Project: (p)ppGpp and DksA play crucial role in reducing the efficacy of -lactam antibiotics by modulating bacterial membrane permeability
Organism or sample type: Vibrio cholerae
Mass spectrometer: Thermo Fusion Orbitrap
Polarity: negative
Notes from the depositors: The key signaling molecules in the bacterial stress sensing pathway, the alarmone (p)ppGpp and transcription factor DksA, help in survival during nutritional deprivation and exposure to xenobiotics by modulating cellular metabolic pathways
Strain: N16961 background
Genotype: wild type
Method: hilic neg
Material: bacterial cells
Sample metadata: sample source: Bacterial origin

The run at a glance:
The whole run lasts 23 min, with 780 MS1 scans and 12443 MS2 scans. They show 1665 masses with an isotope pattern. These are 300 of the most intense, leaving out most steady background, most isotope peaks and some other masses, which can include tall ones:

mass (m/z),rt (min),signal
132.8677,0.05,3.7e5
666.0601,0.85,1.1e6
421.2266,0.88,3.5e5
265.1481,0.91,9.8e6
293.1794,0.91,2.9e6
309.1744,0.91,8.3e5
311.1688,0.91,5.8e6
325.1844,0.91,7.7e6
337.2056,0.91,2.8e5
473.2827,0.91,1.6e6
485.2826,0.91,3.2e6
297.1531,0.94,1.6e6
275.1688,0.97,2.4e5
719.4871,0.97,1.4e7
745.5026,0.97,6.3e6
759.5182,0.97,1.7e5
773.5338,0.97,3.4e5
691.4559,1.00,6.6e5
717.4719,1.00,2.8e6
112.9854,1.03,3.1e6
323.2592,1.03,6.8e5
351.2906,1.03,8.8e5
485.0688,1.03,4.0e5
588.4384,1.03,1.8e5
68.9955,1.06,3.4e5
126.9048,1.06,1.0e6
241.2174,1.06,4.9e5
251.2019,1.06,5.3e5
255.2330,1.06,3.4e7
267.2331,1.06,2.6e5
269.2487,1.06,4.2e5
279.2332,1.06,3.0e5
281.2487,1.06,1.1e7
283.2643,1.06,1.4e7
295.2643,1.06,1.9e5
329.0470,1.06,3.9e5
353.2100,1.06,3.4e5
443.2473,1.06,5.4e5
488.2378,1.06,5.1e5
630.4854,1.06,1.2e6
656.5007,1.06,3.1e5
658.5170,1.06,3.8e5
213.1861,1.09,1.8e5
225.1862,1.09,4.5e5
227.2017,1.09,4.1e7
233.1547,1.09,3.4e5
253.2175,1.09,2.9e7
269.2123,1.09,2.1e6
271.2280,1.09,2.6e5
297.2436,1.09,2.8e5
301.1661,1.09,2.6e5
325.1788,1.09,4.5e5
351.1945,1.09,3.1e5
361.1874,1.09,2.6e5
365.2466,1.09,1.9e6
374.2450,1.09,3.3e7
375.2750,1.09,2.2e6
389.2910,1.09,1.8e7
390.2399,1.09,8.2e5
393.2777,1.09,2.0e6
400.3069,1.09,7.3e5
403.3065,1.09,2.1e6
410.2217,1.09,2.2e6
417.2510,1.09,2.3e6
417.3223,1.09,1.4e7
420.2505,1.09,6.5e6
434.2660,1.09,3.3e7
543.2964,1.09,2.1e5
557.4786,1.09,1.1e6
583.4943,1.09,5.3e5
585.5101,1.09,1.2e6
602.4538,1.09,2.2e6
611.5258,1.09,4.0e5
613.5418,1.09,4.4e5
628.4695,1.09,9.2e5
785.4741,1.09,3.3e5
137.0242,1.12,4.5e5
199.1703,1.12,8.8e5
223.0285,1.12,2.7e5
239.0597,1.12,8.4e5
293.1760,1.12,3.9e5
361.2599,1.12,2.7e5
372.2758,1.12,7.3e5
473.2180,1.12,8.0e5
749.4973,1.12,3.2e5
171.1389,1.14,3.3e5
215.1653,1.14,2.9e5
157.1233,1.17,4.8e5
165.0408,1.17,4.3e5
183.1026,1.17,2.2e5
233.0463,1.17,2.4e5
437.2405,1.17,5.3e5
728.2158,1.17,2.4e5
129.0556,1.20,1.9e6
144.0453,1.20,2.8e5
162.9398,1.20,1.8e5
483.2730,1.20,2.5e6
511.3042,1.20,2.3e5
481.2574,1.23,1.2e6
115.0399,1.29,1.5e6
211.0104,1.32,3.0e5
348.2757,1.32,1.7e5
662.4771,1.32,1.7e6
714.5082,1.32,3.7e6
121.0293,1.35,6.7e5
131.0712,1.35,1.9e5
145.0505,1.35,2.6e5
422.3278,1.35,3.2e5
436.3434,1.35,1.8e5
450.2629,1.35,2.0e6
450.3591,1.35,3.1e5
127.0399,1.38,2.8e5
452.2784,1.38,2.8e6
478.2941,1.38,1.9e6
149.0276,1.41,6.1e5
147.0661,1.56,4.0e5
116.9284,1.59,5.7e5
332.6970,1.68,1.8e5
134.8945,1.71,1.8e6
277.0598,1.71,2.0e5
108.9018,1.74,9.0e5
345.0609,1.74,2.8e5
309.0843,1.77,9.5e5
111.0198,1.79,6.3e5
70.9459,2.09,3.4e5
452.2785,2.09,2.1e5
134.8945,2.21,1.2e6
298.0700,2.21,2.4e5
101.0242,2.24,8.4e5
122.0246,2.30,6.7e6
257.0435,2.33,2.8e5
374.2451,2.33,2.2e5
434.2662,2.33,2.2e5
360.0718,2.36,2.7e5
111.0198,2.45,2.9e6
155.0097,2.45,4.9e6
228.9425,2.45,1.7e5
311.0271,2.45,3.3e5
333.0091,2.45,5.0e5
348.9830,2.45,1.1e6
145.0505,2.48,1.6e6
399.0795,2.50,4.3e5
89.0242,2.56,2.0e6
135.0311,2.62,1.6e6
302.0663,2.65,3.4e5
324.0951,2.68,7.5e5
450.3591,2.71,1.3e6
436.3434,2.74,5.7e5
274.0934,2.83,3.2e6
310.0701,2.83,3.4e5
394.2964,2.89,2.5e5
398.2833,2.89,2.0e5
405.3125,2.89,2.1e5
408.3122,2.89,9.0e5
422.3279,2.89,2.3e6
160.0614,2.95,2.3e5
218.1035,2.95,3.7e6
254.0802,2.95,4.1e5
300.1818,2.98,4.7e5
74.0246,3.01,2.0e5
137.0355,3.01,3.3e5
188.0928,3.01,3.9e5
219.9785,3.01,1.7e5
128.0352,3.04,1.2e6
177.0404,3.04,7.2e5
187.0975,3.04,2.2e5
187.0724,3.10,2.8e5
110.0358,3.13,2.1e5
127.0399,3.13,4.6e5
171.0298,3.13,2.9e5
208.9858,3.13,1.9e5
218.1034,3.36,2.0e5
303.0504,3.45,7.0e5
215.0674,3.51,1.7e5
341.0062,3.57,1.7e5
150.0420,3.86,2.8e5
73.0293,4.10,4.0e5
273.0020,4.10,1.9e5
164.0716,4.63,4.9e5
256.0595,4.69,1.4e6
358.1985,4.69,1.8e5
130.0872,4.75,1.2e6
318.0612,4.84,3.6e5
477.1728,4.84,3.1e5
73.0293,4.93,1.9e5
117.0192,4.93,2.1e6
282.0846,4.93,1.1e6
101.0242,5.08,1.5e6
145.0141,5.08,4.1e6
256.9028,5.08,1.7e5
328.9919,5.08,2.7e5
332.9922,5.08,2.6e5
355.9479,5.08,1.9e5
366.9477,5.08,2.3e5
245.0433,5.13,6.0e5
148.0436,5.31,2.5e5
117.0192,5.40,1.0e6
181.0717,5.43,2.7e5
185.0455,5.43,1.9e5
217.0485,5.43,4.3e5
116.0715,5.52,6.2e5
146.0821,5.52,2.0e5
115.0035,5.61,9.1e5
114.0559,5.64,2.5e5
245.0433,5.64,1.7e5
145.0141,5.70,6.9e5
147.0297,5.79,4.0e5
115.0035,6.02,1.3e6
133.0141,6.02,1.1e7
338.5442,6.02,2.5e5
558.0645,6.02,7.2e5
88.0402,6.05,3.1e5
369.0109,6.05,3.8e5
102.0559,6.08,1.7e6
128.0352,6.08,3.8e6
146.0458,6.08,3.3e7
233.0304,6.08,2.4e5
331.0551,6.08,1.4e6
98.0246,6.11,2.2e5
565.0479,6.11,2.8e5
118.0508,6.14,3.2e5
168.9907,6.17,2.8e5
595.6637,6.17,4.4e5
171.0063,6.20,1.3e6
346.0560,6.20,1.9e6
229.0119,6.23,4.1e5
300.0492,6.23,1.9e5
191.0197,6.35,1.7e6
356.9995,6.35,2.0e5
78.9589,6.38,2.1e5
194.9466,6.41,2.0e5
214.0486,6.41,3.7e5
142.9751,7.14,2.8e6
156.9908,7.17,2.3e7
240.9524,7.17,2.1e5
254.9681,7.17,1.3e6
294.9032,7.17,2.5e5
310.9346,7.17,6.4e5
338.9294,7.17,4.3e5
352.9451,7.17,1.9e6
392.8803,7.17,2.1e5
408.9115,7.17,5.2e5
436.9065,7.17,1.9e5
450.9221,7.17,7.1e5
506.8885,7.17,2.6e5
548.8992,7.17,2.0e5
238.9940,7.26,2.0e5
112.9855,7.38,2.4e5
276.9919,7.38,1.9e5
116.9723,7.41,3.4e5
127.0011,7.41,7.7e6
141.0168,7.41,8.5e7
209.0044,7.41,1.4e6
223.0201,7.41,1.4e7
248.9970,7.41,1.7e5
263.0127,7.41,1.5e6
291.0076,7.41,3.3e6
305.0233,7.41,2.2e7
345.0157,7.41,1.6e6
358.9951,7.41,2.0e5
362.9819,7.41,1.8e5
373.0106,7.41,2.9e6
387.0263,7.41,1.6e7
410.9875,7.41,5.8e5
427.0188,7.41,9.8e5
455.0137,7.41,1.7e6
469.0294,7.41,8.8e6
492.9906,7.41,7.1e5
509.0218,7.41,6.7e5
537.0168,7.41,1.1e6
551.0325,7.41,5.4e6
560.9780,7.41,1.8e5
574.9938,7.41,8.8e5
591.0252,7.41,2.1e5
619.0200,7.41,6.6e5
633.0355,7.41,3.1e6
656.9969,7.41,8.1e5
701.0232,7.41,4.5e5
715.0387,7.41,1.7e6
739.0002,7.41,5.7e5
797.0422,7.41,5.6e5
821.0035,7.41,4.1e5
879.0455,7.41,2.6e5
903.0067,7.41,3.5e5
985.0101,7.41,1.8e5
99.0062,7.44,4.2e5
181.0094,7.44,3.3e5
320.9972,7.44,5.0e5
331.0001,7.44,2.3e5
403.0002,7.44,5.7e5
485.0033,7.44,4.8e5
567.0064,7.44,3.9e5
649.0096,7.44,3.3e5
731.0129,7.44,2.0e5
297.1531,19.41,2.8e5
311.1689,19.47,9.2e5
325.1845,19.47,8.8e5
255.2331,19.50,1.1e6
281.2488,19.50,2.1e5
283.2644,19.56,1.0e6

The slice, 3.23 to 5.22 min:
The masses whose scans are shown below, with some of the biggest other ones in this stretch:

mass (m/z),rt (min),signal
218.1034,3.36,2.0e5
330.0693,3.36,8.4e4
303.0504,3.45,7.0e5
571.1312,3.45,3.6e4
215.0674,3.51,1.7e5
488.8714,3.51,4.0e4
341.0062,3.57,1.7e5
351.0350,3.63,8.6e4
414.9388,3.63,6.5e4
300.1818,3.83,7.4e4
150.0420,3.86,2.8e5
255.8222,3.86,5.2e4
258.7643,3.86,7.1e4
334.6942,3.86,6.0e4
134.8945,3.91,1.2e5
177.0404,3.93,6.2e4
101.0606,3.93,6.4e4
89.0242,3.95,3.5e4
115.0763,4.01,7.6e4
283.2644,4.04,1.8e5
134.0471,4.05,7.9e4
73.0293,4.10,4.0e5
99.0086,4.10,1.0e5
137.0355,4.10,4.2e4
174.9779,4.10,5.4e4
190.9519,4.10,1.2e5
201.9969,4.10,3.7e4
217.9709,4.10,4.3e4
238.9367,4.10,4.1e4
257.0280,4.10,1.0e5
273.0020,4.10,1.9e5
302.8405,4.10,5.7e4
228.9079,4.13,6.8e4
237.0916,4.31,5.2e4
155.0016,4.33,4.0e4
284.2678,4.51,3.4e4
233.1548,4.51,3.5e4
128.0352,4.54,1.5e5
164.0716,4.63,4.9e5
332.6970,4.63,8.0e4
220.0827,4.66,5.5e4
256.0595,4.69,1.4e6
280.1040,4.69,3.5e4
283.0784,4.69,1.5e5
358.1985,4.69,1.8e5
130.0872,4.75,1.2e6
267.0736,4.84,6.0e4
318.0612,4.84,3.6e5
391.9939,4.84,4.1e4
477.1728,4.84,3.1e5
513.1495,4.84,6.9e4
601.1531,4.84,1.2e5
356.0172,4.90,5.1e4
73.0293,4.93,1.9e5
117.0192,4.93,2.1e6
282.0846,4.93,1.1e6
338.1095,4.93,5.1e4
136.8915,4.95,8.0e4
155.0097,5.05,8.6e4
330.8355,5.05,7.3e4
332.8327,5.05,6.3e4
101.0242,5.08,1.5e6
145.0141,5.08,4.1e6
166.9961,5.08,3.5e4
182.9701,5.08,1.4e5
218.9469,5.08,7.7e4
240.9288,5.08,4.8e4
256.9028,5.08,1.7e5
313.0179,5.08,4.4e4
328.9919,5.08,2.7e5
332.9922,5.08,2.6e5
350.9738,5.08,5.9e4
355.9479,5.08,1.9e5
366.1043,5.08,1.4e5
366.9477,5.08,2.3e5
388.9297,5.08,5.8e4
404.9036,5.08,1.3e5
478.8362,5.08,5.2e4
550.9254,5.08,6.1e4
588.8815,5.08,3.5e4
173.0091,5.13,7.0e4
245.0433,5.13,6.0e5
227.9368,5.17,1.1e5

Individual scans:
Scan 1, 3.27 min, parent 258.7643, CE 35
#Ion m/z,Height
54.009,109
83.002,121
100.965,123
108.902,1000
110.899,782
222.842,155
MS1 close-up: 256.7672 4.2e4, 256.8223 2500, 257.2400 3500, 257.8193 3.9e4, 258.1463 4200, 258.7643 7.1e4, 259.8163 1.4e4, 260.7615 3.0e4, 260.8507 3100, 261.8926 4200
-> Likely inorganic or metal-containing ion.

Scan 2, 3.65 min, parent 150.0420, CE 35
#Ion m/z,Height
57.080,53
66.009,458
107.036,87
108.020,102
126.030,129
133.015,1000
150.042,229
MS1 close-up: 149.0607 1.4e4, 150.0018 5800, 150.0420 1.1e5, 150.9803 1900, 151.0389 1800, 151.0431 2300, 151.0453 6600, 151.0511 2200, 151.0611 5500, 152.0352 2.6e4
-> [M-H]-, C5H5N5O, Nc1nc2nc[nH]c2c(=O)[nH]1, guanine [level 2].
Peak assignments: 150.042: precursor; 108.020: C4H2N3O-; 107.036: C4H3N4-

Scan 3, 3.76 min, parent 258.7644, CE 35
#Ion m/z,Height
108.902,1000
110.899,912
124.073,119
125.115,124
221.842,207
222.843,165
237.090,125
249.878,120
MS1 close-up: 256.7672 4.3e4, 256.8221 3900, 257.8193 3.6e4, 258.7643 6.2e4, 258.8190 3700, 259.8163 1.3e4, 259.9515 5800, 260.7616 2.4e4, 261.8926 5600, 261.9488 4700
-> Likely inorganic or metal-containing ion.

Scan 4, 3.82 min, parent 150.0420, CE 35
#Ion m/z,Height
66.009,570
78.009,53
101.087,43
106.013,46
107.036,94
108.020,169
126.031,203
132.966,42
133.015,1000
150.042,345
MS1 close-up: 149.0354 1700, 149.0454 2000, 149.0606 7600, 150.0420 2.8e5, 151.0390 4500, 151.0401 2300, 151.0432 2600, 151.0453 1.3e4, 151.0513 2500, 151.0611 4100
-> [M-H]- of guanine (C5H5N5O); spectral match. Nc1nc2nc[nH]c2c(=O)[nH]1.
Peak assignments: 150.042: precursor; 108.020: C4H2N3O-; 107.036: C4H3N4-; 78.009: C3N3-

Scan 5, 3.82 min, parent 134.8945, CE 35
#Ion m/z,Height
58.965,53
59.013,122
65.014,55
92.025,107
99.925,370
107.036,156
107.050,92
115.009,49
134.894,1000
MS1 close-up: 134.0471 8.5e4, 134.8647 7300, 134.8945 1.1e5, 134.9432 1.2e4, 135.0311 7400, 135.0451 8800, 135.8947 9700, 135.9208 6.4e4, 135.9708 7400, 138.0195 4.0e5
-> Not annotated.

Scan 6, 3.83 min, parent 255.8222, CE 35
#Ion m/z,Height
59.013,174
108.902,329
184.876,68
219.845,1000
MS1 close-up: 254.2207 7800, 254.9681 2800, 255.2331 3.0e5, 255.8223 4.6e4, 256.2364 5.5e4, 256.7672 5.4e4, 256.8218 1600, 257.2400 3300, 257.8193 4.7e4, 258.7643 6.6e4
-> Likely inorganic or metal-containing ion. The spectrum may be mixed.

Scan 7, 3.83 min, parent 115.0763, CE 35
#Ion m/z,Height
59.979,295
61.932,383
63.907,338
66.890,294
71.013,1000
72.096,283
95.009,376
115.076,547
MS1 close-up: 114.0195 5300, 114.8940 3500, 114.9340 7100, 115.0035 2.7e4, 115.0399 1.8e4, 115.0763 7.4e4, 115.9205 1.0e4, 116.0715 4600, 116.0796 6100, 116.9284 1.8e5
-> Composition C6H11O2-; not identified further. A better scan would help confirm this. Much of the strong signal is not assigned to this ion.

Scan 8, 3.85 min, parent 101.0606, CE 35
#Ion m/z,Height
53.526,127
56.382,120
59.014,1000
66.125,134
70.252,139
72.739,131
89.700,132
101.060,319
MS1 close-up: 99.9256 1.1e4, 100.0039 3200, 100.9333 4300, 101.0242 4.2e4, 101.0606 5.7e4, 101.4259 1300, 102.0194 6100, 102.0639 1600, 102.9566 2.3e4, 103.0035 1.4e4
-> Likely formula C5H10O2 ([M-H]-, ion C5H9O2-). A better scan would help confirm this.
Peak assignments: 101.060: precursor; 59.014: C2H3O2-

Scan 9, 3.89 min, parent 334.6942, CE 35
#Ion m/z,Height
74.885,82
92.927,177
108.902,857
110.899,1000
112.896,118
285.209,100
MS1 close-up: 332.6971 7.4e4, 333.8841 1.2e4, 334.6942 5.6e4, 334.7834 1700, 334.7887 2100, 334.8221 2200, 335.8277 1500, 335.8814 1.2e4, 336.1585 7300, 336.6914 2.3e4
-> Likely inorganic or metal-containing ion.

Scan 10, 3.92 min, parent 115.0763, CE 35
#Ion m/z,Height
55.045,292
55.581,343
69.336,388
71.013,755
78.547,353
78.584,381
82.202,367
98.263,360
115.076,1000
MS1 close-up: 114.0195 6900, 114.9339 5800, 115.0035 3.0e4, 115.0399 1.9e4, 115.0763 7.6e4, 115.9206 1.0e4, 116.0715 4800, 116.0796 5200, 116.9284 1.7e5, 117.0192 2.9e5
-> Composition C6H11O2-; not identified further. A better scan would help confirm this. Much of the strong signal is not assigned to this ion.

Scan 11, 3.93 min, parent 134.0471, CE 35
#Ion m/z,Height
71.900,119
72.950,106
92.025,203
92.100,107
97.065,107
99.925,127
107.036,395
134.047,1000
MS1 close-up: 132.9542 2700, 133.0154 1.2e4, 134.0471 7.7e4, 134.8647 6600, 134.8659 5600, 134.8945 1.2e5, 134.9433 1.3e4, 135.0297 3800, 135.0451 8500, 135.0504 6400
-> Likely formula C5H5N5 ([M-H]-, ion C5H4N5-). A better scan would help confirm this.
Structure candidates for C5H5N5 [M-H]-, most likely first: Adenine, Nc1nc[nH]c2ncnc1-2 29%; not listed 71%
Peak assignments: 134.047: precursor; 107.036: C4H3N4-; 92.025: C4H2N3-

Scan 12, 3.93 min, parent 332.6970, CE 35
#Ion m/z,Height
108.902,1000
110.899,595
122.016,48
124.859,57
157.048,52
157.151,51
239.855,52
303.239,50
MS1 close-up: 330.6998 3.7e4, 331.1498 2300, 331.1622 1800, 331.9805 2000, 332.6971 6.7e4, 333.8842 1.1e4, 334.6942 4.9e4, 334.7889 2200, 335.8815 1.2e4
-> Likely inorganic or metal-containing ion.

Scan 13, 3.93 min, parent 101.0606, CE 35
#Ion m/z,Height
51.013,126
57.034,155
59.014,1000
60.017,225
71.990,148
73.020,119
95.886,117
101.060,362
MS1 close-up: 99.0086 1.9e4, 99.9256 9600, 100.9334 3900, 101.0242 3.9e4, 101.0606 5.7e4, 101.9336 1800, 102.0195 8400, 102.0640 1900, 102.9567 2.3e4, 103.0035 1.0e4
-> Likely formula C5H10O2 ([M-H]-, ion C5H9O2-). A better scan would help confirm this.
Structure candidates for C5H10O2 [M-H]-, most likely first: Propyl acetate, CCCOC(C)=O 17%; Isopropyl acetate, CC(=O)OC(C)C 6%; Methyl butyrate, CCCC(=O)OC 4%; not listed 73%
Peak assignments: 101.060: precursor; 59.014: C2H3O2-; 57.034: C3H5O-

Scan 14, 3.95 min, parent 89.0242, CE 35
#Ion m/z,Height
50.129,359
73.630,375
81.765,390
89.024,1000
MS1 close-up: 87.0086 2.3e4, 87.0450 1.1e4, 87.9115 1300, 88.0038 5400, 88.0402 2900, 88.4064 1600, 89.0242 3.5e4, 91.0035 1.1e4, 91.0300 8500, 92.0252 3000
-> Composition C3H5O3-; not identified further. May be an in-source fragment. Much of the strong signal is not assigned to this ion.

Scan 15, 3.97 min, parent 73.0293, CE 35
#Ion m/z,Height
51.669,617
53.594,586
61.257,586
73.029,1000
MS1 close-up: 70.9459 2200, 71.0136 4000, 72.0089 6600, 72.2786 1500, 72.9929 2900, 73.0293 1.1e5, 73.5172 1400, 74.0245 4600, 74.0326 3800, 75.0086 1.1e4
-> Tentative composition C3H5O2-. May be an in-source fragment.

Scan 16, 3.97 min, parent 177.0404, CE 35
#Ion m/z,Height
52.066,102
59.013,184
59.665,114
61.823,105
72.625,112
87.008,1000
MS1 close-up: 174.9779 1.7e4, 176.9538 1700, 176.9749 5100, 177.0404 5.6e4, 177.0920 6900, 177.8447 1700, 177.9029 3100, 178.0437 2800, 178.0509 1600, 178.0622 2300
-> Likely formula C6H10O6 ([M-H]-, ion C6H9O6-).
Structure candidates for C6H10O6 [M-H]-, most likely first: Glucosone, O=CC(=O)C(O)C(O)C(O)CO 30%; 2-keto-3-deoxy-d-gluconic acid, O=C(O)C(=O)CC(O)C(O)CO 14%; 3-deoxy-threo-hex-2-ulopyranosonic acid, O=C(O)C1(O)CC(O)C(O)CO1 5%; not listed 51%
Peak assignments: 87.008: C3H3O3-; 59.013: C2H3O2-

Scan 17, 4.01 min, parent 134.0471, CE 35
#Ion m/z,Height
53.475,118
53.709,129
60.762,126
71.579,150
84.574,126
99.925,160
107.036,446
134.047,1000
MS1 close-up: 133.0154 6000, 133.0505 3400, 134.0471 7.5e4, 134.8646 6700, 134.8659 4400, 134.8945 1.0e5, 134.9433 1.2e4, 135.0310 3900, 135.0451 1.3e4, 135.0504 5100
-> Composition C5H4N5-; not identified further. A better scan would help confirm this.

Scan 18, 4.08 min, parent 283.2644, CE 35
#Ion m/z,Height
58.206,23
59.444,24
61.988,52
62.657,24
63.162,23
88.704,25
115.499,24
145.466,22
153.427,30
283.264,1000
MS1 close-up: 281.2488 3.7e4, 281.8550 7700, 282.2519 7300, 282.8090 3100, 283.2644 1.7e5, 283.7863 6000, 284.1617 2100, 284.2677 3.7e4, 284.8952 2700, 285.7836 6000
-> Tentative composition C18H35O2-. A better scan would help confirm this.

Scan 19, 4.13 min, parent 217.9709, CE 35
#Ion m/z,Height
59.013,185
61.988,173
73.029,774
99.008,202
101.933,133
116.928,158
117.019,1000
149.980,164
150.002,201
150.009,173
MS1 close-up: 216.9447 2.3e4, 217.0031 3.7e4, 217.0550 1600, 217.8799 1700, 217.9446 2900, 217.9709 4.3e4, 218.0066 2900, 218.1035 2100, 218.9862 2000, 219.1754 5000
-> Not annotated.

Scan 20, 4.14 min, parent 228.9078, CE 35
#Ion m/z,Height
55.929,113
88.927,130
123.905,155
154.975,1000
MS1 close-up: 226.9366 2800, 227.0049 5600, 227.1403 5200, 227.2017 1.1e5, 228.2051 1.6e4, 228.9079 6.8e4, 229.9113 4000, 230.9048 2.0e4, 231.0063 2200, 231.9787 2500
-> Likely inorganic or metal-containing ion.

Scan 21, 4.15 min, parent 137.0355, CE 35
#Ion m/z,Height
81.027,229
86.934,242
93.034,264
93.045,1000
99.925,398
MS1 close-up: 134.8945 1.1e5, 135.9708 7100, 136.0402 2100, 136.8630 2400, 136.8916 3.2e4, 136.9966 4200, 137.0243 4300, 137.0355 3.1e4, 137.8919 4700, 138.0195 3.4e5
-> Tentative composition C6H5N2O2-. The spectrum may be mixed.

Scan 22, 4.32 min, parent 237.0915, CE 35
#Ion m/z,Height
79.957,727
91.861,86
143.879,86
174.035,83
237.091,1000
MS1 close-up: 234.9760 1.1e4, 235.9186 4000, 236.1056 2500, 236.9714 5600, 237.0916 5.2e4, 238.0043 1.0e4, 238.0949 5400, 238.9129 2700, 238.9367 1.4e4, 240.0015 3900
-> Likely formula C8H18N2O4S ([M-H]-, ion C8H17N2O4S-).
Structure candidates for C8H18N2O4S [M-H]-, most likely first: 4-(2-Hydroxyethyl)-1-piperazineethanesulfonic acid, O=S(=O)(O)CCN1CCN(CCO)CC1 32%; Valiltramiprosate, CC(C)C(N)C(=O)NCCCS(=O)(=O)O 8%; not listed 60%

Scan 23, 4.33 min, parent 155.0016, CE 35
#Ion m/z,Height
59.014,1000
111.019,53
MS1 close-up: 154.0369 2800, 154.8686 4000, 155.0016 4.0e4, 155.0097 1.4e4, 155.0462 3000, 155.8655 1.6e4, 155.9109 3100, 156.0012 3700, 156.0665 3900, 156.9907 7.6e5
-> Ranked ion formulas (unconfirmed): C3H7O5S- 0.23; C5H4N2O2P- 0.17.

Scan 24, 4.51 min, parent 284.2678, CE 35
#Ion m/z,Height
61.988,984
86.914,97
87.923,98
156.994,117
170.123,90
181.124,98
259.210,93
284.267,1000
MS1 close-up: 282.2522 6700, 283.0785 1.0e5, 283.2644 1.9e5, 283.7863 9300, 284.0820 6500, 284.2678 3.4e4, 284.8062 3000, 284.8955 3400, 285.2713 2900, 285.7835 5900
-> Tentative composition C18H35O2-. The selected precursor is its M+1 isotope peak.

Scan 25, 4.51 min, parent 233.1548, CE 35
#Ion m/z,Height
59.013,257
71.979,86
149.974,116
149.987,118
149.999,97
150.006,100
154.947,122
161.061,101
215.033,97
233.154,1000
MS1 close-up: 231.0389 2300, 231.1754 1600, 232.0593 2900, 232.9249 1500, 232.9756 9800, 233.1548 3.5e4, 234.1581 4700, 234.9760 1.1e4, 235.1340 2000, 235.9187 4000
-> Tentative composition C15H21O2-.

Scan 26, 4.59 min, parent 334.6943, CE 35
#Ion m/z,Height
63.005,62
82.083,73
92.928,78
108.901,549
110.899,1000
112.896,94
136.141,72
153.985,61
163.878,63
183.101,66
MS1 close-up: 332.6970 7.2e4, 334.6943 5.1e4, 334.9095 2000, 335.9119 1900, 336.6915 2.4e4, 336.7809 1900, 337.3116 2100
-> Likely inorganic or metal-containing ion.

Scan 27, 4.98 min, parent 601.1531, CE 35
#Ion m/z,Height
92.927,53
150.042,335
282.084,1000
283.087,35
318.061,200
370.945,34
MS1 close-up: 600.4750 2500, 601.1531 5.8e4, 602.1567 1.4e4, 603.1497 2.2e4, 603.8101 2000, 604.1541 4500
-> Composition C20H26ClN10O10-; not identified further. Another ion of the same compound would help confirm this.
Peak assignments: 150.042: C5H4N5O-

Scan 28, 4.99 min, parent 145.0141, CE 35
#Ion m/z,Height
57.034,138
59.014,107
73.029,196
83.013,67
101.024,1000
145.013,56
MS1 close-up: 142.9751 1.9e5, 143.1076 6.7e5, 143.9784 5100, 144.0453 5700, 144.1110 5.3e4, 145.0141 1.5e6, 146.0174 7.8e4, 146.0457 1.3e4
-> Composition C5H5O5-; not identified further.
Peak assignments: 145.013: precursor; 101.024: C4H5O3-; 83.013: C4H3O2-; 73.029: C3H5O2-; 59.014: C2H3O2-; 57.034: C3H5O-

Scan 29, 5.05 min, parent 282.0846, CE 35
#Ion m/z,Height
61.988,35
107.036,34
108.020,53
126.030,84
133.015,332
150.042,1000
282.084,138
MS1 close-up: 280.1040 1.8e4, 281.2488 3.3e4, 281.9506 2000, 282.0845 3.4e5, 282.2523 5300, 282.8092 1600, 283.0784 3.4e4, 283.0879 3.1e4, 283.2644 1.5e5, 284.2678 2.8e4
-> C10H13N5O5, seen as [M-H]-. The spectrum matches Guanosine, Nc1nc(=O)c2ncn(C3OC(CO)C(O)C3O)c2[nH]1 (MSI level 2).
Peak assignments: 282.084: precursor; 150.042: C5H4N5O- from *n1cnc2c(=O)nc(N)[nH]c21; 126.030: C4H4N3O2-; 108.020: C4H2N3O-; 107.036: C4H3N4-

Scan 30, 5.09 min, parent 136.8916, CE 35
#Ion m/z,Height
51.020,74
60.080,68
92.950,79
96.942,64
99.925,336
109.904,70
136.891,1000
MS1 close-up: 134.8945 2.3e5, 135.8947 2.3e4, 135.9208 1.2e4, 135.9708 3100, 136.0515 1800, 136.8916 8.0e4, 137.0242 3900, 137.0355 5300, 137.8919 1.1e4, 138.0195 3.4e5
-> Likely inorganic or metal-containing ion.

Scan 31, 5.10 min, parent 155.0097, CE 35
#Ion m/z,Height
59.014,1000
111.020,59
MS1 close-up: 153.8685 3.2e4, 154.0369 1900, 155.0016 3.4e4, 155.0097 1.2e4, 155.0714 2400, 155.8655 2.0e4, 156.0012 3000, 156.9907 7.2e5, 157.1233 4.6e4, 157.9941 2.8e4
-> Likely formula C5H4N2O4 ([M-H]-, ion C5H3N2O4-). The spectrum may be mixed.
Structure candidates for C5H4N2O4 [M-H]-, most likely first: Orotic acid, O=C(O)c1cc(O)nc(O)n1 15%; not listed 85%
Peak assignments: 111.020: C4H3N2O2-; 59.014: C2H3O2-

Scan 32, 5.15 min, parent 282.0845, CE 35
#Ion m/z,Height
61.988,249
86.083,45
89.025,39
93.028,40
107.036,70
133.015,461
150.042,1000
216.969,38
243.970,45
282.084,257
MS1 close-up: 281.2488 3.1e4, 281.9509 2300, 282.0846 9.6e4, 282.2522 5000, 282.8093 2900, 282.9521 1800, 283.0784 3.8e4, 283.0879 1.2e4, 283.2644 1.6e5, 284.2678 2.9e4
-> Composition C10H12N5O5-; not identified further.
Peak assignments: 282.084: precursor; 150.042: C5H4N5O-; 107.036: C4H3N4-

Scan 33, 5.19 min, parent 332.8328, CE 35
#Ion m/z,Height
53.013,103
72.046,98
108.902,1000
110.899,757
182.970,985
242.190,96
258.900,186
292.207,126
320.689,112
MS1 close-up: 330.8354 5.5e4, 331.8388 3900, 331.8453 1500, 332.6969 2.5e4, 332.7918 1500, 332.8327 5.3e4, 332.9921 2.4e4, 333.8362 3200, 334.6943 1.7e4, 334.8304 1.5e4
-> Likely inorganic or metal-containing ion.

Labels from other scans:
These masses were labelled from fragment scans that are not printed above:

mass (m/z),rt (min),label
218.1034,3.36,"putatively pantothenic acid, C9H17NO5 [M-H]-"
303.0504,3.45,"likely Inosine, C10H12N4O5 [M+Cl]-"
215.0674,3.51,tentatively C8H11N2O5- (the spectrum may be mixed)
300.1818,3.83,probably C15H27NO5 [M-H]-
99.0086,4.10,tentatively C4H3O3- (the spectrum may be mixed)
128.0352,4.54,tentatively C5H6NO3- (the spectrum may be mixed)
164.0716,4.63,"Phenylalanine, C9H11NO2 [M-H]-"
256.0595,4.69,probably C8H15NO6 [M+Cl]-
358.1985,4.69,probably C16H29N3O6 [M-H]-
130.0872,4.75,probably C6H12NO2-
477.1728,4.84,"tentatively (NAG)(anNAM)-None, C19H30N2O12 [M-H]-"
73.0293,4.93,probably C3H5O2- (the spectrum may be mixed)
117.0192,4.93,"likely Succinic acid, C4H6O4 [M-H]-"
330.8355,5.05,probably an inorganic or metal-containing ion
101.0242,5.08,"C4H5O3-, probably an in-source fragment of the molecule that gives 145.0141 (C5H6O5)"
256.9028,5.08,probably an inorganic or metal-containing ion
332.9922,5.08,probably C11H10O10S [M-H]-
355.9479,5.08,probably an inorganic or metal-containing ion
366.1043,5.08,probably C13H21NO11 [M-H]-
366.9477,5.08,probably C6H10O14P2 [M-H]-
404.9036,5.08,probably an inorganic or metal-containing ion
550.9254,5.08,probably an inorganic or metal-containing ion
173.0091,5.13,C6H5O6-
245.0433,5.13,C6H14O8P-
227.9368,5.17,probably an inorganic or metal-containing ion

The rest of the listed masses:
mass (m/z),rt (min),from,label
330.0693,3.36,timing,probably [M+NO3]- of the molecule that gives 303.0504 (likely Inosine)
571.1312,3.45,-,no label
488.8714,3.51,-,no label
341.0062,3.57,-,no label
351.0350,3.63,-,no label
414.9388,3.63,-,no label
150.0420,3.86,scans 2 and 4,"putatively guanine, C5H5N5O [M-H]-"
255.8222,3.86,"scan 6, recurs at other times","probably an inorganic or metal-containing ion (perhaps background, or a peak's tail)"
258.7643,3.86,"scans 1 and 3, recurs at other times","probably an inorganic or metal-containing ion (perhaps background, or a peak's tail)"
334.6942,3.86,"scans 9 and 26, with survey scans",probably an isotope peak of 332.6970
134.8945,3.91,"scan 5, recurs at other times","no label (perhaps background, or a peak's tail)"
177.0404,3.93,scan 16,probably C6H10O6 [M-H]-
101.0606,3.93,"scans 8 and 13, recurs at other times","probably C5H10O2 [M-H]- (perhaps background, or a peak's tail)"
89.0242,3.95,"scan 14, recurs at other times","probably C3H5O3- (the spectrum may be mixed) (perhaps background, or a peak's tail)"
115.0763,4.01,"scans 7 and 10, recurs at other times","probably C6H11O2- (the spectrum may be mixed) (perhaps background, or a peak's tail)"
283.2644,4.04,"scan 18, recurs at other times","tentatively C18H35O2- (perhaps background, or a peak's tail)"
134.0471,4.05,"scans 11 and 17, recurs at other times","probably C5H5N5 [M-H]- (perhaps background, or a peak's tail)"
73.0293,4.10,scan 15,tentatively C3H5O2-
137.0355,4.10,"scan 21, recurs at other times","tentatively C6H5N2O2- (the spectrum may be mixed) (perhaps background, or a peak's tail)"
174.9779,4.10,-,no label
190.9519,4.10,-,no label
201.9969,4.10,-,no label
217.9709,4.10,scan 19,no label
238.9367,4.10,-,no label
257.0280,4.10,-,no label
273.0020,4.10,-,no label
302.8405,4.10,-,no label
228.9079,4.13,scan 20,probably an inorganic or metal-containing ion
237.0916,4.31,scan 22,probably C8H18N2O4S [M-H]-
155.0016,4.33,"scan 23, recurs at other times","no label (perhaps background, or a peak's tail)"
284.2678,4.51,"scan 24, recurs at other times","perhaps an isotope peak of C18H35O2- (perhaps background, or a peak's tail)"
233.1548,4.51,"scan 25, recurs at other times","tentatively C15H21O2- (perhaps background, or a peak's tail)"
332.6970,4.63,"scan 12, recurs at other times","probably an inorganic or metal-containing ion (perhaps background, or a peak's tail)"
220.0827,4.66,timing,probably [M-H]- of the molecule that gives 256.0595 (C8H15NO6)
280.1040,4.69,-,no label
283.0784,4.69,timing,probably [M+NO3]- of the molecule that gives 256.0595 (C8H15NO6)
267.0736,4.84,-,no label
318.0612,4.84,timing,probably [M+Cl]- of the molecule that gives 282.0846 (putatively Guanosine)
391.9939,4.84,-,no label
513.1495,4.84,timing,probably [M+Cl]- of the molecule that gives 477.1728 (tentatively (NAG)(anNAM)-None)
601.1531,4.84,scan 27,probably C20H26ClN10O10-
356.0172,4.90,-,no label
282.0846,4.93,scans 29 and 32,"putatively Guanosine, C10H13N5O5 [M-H]-"
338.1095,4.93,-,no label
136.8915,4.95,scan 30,probably an inorganic or metal-containing ion
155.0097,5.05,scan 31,probably C5H4N2O4 [M-H]- (the spectrum may be mixed)
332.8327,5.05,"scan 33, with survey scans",probably an isotope peak of 330.8355
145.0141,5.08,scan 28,"C5H5O5-, which with 166.9961, 313.0179 and 101.0242 fits [M-H]- of C5H6O5"
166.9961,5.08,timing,probably [M+Na-2H]- of the molecule that gives 145.0141 (C5H6O5)
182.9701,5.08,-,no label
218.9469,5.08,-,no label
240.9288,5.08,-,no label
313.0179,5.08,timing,probably [2M+Na-2H]- of the molecule that gives 145.0141 (C5H6O5)
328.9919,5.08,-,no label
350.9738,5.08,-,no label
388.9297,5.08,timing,probably [M+Na-2H]- of the molecule that gives 366.9477 (C6H10O14P2)
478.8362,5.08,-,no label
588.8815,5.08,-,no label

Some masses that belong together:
- At 3.45 min, 2 masses probably come from one molecule, likely Inosine (C10H12N4O5): 303.0504 [M+Cl]- and 330.0693 [M+NO3]-.
- At 4.69 min, 3 masses probably come from one molecule, C8H15NO6: 256.0595 [M+Cl]-, 220.0827 [M-H]- and 283.0784 [M+NO3]-.
- At 4.84 min, 2 masses probably come from one molecule, tentatively (NAG)(anNAM)-None (C19H30N2O12): 477.1728 [M-H]- and 513.1495 [M+Cl]-.
- At 4.93 min, 2 masses probably come from one molecule, putatively Guanosine (C10H13N5O5): 282.0846 [M-H]- and 318.0612 [M+Cl]-.
- At 5.08 min, 2 masses probably come from one molecule, C6H10O14P2: 366.9477 [M-H]- and 388.9297 [M+Na-2H]-.
- At 5.08 min, 4 masses probably come from one molecule, C5H6O5: 145.0141 [M-H]-, 166.9961 [M+Na-2H]-, 313.0179 [2M+Na-2H]- and 101.0242 fragment.